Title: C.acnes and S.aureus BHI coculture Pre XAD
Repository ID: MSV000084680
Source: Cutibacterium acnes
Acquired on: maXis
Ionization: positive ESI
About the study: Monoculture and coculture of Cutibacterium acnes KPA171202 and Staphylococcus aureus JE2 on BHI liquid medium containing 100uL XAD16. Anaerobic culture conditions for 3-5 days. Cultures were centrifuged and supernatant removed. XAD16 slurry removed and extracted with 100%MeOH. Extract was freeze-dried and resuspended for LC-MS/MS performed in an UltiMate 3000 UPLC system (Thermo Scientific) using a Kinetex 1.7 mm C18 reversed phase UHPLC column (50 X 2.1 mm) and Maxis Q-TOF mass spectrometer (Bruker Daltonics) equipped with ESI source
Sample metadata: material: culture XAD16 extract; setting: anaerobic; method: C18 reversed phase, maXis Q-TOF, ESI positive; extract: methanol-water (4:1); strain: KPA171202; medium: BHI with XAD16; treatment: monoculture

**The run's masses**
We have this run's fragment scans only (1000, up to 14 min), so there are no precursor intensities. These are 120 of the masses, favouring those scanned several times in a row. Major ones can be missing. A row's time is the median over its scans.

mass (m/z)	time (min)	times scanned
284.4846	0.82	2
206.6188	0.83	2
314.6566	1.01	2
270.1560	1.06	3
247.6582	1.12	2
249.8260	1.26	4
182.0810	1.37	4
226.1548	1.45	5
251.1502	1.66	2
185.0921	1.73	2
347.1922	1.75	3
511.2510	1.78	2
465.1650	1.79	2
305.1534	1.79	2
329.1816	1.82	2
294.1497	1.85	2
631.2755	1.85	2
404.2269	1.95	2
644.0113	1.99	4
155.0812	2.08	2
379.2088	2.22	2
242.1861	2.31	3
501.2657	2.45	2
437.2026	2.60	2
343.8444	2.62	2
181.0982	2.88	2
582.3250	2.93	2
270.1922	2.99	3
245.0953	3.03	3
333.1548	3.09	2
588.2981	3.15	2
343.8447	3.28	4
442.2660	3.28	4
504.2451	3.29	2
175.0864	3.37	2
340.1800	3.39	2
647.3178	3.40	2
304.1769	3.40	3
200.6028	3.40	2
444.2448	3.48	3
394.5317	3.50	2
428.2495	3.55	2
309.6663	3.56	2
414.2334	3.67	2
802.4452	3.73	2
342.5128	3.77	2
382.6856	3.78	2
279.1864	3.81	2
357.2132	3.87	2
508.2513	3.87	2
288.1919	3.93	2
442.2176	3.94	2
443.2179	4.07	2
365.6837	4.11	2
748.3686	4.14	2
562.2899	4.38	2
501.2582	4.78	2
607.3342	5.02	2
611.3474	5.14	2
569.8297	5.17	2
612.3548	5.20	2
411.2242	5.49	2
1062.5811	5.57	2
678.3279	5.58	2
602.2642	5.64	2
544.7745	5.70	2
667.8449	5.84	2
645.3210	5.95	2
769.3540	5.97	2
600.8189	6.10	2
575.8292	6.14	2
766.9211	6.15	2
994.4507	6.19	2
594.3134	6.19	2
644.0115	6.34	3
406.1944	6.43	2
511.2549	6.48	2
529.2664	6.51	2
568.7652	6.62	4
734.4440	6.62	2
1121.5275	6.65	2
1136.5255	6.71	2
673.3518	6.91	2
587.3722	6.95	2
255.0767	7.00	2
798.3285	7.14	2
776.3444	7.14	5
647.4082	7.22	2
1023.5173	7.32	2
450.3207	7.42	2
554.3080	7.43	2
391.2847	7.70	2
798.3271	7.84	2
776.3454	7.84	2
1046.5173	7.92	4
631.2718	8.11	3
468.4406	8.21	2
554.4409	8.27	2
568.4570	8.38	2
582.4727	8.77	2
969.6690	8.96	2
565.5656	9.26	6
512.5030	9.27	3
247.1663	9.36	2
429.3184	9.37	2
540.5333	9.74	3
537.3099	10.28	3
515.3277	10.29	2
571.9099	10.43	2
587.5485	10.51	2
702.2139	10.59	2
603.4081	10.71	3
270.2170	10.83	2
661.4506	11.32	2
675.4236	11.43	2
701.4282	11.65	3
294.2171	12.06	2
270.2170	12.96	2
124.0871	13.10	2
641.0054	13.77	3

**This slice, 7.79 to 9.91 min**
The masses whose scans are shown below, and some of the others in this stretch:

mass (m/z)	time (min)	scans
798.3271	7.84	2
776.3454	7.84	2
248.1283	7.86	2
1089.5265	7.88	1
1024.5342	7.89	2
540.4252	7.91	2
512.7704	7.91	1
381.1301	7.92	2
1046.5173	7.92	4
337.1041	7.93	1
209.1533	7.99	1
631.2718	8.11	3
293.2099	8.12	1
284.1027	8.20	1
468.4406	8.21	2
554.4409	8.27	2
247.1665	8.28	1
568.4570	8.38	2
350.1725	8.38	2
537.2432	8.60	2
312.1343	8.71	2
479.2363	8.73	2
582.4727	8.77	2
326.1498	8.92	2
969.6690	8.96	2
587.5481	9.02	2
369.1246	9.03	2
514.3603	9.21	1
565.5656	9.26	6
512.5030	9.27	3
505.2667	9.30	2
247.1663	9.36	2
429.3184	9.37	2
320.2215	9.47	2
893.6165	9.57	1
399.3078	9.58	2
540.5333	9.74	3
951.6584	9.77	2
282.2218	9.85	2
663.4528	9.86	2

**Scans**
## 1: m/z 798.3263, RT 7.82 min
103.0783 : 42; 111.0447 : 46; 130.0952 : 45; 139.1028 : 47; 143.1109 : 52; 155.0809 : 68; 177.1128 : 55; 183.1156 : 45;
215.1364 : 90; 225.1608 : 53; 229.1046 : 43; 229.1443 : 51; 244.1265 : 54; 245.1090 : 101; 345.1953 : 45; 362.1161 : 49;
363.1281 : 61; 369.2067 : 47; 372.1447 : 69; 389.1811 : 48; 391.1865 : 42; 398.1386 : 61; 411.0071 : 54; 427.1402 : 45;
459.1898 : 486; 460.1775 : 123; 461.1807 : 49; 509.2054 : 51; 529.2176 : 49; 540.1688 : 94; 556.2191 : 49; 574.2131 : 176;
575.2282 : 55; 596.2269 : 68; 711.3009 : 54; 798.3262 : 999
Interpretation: Likely formula C35H49N7O13 ([M+Na]+, ion C35H49N7NaO13+). Confidence 0.89. Likely class: Polypeptides. This ion alone may not settle the call.
Annotated peaks:
  111.0447: C6H7O2+
  155.0809: C7H11N2O2+
  215.1364: C8H20N2NaO3+
  244.1265: C8H19N3NaO4+
  245.1090: C5H17N4O7+
  711.3009: C34H43N6O11+
  798.3262: C35H49N7NaO13+ (precursor)

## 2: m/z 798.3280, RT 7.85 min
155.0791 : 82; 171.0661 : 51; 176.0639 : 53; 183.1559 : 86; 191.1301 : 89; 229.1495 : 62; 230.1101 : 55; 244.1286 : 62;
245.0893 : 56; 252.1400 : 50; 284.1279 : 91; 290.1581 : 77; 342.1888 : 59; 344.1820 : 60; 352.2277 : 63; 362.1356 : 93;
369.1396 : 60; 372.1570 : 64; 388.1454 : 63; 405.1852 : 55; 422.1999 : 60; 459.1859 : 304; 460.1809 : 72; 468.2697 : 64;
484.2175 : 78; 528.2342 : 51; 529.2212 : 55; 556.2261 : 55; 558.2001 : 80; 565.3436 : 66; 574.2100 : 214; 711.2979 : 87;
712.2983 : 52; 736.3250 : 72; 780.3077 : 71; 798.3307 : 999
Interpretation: Likely formula C35H49N7O13 ([M+Na]+, ion C35H49N7NaO13+). Confidence 0.91. Likely class: Polypeptides. This ion alone may not settle the call.
Annotated peaks:
  155.0791: C5H12N2NaO2+
  176.0639: C3H11N3NaO4+
  191.1301: C12H17NO+•
  245.0893: C11H14N2NaO3+
  284.1279: C17H18NO3+
  352.2277: C23H30NO2+
  798.3307: C35H49N7NaO13+ (precursor)

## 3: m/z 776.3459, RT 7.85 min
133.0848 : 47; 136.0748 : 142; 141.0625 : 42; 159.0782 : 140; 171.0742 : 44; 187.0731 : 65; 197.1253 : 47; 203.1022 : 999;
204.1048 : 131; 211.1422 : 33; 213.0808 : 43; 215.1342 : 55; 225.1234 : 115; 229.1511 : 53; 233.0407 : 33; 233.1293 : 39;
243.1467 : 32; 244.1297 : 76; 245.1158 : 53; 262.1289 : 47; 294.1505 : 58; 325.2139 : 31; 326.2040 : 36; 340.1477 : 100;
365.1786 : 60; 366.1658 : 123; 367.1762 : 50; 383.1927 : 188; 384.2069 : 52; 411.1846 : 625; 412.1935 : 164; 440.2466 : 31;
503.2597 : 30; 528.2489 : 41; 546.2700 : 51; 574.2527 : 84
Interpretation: Elutes with scan 1, and together they fit one molecule, C35H49N7O13, as [M+Na]+ there and [M+H]+ here. So this ion is probably C35H50N7O13+.
Annotated peaks:
  136.0748: C8H10NO+
  159.0782: C9H9N3+•
  187.0731: C8H7N6+
  197.1253: C5H17N4O4+
  203.1022: C8H15N2O4+
  225.1234: C11H17N2O3+
  294.1505: C8H20N7O5+
  528.2489: C19H38N5O12+

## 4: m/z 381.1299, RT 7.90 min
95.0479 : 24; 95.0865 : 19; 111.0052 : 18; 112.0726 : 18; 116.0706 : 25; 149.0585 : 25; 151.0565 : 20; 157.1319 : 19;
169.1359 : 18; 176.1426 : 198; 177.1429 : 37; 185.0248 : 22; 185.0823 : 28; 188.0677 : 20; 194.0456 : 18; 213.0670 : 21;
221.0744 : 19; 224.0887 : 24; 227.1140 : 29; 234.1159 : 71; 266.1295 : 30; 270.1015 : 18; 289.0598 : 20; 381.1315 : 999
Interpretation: Composition C20H22NaO6+; not identified further. This ion alone may not settle the call.

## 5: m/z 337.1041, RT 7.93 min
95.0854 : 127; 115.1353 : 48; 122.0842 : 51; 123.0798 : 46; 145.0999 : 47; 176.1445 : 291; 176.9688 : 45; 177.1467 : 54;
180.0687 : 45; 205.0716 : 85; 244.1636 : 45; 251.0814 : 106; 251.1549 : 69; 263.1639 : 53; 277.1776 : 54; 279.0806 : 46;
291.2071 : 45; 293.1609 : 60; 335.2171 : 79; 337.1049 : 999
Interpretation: Composition C18H18NaO5+; not identified further. This ion alone may not settle the call.

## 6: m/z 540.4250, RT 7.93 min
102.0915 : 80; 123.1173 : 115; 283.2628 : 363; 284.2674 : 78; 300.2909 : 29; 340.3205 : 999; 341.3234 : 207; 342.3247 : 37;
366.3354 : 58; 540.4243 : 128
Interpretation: Likely formula C31H57NO6 ([M+H]+, ion C31H58NO6+). Confidence 0.81. Likely class: Fatty Acyls.
Candidates for C31H57NO6 [M+H]+, with the chance of each:
  CCCCCCCCCCCCCCCC(=O)OCCN1C(C)(C)CC(OC(=O)CCC(=O)O)CC1(C)C (in silico) (23%)
  not listed (77%)
Annotated peaks:
  102.0915: C5H12NO+
  123.1173: C9H15+
  283.2628: C18H35O2+
  340.3205: C21H42NO2+
  366.3354: C23H44NO2+
  540.4243: C31H58NO6+ (precursor)

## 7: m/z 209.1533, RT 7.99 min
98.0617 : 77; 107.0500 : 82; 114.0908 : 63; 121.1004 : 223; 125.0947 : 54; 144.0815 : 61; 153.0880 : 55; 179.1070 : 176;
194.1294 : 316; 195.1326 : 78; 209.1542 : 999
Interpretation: Likely formula C13H20O2 ([M+H]+, ion C13H21O2+). A better scan would help confirm this. Confidence 0.79.
Candidates for C13H20O2 [M+H]+, with the chance of each:
  CC(=O)C=CC12OC1(C)CCCC2(C)C (32%)
  3,4,5,6-tetraethylpyran-2-one, CCc1oc(=O)c(CC)c(CC)c1CC (3%)
  not listed (65%)
Annotated peaks:
  107.0500: C7H7O+
  121.1004: C9H13+
  179.1070: C11H15O2+
  194.1294: C12H18O2+•
  209.1542: C13H21O2+ (precursor)

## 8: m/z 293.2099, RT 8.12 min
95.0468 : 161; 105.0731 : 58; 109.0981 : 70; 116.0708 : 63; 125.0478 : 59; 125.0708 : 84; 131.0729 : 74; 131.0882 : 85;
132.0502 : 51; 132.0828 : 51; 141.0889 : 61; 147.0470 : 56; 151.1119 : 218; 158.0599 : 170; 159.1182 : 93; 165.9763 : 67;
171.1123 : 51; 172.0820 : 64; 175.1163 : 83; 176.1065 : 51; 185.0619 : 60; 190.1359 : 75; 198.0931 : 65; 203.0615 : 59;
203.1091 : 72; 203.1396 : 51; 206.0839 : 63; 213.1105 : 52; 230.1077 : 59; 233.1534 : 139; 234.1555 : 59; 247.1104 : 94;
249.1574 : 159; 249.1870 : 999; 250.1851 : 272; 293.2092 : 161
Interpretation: By mass alone: 151.1119 C10H15O+.

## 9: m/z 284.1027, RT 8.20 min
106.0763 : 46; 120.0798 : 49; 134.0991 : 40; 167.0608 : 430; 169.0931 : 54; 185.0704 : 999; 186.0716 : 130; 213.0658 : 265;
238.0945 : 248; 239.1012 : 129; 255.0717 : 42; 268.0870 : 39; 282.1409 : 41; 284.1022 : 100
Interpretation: Likely formula C15H13N3O3 ([M+H]+, ion C15H14N3O3+). A better scan would help confirm this. Confidence 0.93.
Candidates for C15H13N3O3 [M+H]+, with the chance of each:
  2-(9H-pyrido[3,4-b]indole-3-carbonylamino)propanoic acid, CC(NC(=O)c1cc2c(cn1)[nH]c1ccccc12)C(=O)O (26%)
  CC(NC(=O)c1nccc2c1[nH]c1ccccc12)C(=O)O (in silico) (13%)
  not listed (61%)
Annotated peaks:
  120.0798: C8H10N+
  167.0608: C11H7N2+
  185.0704: C11H9N2O+
  213.0658: C12H9N2O2+
  284.1022: C15H14N3O3+ (precursor)

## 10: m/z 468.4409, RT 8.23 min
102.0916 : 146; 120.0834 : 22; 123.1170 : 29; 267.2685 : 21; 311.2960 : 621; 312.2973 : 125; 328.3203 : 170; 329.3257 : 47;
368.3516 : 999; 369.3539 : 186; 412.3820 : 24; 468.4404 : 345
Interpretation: Tentatively CCCCCCCCCCCCCCCCCC(=O)OCCN1C(C)(C)CC(O)CC1(C)C or a related isomer (C29H57NO3, [M+H]+). A better scan would help confirm this. Confidence 0.65.
Annotated peaks:
  102.0916: C5H12NO+
  328.3203: C20H42NO2+
  368.3516: C23H46NO2+
  468.4404: C29H58NO3+ (precursor)

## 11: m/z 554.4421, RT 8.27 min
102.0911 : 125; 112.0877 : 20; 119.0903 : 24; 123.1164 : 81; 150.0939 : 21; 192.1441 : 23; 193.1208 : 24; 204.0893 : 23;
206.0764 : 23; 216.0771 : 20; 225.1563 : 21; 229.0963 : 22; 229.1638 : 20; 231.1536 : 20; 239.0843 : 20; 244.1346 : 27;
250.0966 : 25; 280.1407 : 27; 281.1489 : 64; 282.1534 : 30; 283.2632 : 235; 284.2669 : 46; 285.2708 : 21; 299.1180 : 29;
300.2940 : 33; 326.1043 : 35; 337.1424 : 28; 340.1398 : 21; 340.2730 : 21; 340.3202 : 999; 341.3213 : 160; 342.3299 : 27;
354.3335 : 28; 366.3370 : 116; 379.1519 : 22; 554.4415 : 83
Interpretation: Composition C32H60NO6+; not identified further. Confidence 0.92. Likely class: Fatty Acyls. A better scan would help confirm this.
Annotated peaks:
  102.0911: C5H12NO+
  123.1164: C9H15+
  283.2632: C18H35O2+
  340.3202: C21H42NO2+
  366.3370: C23H44NO2+
  554.4415: C32H60NO6+ (precursor)

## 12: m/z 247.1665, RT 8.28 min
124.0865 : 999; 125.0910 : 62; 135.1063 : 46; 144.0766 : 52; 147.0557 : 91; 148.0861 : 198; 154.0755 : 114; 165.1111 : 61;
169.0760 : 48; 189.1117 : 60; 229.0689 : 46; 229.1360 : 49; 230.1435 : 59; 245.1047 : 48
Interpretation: Ion formula probably C12H19N6+. A better scan would help confirm this. Confidence 0.90.
Annotated peaks:
  124.0865: C6H10N3+
  148.0861: C8H10N3+

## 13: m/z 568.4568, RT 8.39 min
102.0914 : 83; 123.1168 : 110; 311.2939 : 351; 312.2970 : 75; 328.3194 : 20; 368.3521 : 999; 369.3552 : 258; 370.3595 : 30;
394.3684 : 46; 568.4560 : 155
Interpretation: Likely formula C33H61NO6 ([M+H]+, ion C33H62NO6+). Confidence 0.85.
Candidates for C33H61NO6 [M+H]+, with the chance of each:
  CCCCCCCCCCCCCCCCCC(=O)OCCN1C(C)(C)CC(OC(=O)CCC(=O)O)CC1(C)C (in silico) (21%)
  not listed (79%)
Annotated peaks:
  102.0914: C5H12NO+
  123.1168: C9H15+
  311.2939: C20H39O2+
  368.3521: C23H46NO2+
  394.3684: C25H48NO2+
  568.4560: C33H62NO6+ (precursor)

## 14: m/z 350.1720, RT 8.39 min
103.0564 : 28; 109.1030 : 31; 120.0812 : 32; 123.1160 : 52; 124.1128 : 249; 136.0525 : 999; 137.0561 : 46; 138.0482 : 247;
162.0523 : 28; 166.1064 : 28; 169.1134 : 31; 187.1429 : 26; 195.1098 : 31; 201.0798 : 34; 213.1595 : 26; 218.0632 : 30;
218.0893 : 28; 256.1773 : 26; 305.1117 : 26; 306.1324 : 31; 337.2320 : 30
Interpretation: By mass alone: 124.1128 C8H14N+, 123.1160 C9H15+.

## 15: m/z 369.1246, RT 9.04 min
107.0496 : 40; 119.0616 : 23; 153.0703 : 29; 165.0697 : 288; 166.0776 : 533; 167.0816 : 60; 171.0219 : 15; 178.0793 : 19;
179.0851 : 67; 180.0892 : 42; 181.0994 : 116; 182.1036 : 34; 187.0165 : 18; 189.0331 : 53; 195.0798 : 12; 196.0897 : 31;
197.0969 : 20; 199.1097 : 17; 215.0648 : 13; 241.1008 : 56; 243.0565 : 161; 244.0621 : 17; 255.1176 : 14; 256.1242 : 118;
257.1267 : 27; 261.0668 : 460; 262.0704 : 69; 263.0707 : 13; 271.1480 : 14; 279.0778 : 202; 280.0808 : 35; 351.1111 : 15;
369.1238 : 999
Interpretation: Composition C21H22O4P+; not identified further. Confidence 1.00. Likely class: Organic phosphoric acids and derivatives.
Annotated peaks:
  107.0496: C7H7O+
  153.0703: C12H9+
  165.0697: C13H9+
  166.0776: C13H10+•
  179.0851: C14H11+
  241.1008: C19H13+
  256.1242: C20H16+•
  261.0668: C14H14O3P+
  279.0778: C14H16O4P+
  369.1238: C21H22O4P+ (precursor)

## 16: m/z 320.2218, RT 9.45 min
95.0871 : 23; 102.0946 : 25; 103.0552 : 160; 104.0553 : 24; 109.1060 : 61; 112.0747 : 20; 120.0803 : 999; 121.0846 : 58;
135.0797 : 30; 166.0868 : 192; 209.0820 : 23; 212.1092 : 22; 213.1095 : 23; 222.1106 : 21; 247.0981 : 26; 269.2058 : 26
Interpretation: C19H29NO3, seen as [M+H]+. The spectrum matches Phe-C10:0, CCCCCCCCCC(=O)NC(Cc1ccccc1)C(=O)O (MSI level 2).
Annotated peaks:
  120.0803: C8H10N+ phenylalanine immonium
  166.0868: C9H12NO2+ from *NC(Cc1ccccc1)C(=O)O

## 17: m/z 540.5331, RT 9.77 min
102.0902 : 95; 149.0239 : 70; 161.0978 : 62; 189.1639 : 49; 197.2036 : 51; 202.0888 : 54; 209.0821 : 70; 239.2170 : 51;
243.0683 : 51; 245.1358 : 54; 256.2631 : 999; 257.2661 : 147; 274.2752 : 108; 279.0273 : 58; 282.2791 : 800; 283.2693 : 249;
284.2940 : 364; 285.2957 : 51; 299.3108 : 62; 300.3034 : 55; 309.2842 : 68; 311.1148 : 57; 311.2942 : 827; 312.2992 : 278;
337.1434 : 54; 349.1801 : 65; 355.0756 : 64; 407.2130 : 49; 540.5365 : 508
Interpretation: Composition C34H70NO3+; not identified further. Confidence 0.99.
Annotated peaks:
  189.1639: C14H21+
  256.2631: C16H34NO+
  274.2752: C16H36NO2+
  282.2791: C18H36NO+
  284.2940: C18H38NO+
  311.2942: C20H39O2+
  540.5365: C34H70NO3+ (precursor)

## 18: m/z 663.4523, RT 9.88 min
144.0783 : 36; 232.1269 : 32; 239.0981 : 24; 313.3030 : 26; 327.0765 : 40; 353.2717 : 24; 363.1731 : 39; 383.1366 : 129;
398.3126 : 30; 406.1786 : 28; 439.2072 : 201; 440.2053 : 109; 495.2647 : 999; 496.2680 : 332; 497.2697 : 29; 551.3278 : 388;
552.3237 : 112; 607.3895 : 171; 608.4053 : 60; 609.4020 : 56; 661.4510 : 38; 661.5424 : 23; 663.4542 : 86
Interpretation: [M+H]+ of Tris(2,4-di-tert-butylphenyl)phosphate (C42H63O4P); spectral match. CC(C)(C)c1ccc(OP(=O)(Oc2ccc(C(C)(C)C)cc2C(C)(C)C)Oc2ccc(C(C)(C)C)cc2C(C)(C)C)c(C(C)(C)C)c1. (Organic phosphoric acids and derivatives).
Annotated peaks:
  327.0765: C18H16O4P+
  495.2647: C30H40O4P+
  551.3278: C34H48O4P+
  607.3895: C38H56O4P+

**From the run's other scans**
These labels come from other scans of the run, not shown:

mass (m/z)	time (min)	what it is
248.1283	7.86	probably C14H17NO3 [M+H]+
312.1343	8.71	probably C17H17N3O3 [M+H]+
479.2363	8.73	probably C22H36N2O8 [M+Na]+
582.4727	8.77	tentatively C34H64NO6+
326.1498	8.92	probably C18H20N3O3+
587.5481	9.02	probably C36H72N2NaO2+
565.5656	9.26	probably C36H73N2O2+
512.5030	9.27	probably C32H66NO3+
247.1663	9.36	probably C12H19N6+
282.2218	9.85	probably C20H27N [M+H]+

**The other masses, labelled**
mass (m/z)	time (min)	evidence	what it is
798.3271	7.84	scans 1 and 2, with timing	probably [M+Na]+ of the molecule that gives 776.3454 (C35H49N7O13)
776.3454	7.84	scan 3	probably C35H49N7O13 [M+H]+
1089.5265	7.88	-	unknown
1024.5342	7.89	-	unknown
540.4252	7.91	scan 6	probably C31H57NO6 [M+H]+
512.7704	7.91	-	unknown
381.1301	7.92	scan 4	probably C20H22NaO6+
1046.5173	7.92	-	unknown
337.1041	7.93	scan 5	probably C18H18NaO5+
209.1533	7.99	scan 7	probably C13H20O2 [M+H]+
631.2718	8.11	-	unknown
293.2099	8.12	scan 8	unknown
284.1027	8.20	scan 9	probably C15H13N3O3 [M+H]+
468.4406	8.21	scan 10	tentatively CCCCCCCCCCCCCCCCCC(=O)OCCN1C(C)(C)CC(O)CC1(C)C or an isomer, C29H57NO3 [M+H]+, usually a lab contaminant
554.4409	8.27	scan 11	probably C32H60NO6+
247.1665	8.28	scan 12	tentatively C12H19N6+
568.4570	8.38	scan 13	probably C33H61NO6 [M+H]+
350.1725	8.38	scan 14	unknown
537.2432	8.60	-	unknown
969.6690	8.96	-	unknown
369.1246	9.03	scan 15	C21H22O4P+
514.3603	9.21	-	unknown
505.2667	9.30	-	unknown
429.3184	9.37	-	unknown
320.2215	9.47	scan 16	putatively Phe-C10:0, C19H29NO3 [M+H]+
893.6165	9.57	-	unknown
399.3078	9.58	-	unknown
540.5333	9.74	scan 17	C34H70NO3+
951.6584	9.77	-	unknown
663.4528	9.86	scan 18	putatively Tris(2,4-di-tert-butylphenyl)phosphate, C42H63O4P [M+H]+, usually a lab contaminant

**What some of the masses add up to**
- At 7.84 min, 2 masses probably come from one molecule, C35H49N7O13: 776.3454 [M+H]+ and 798.3271 [M+Na]+.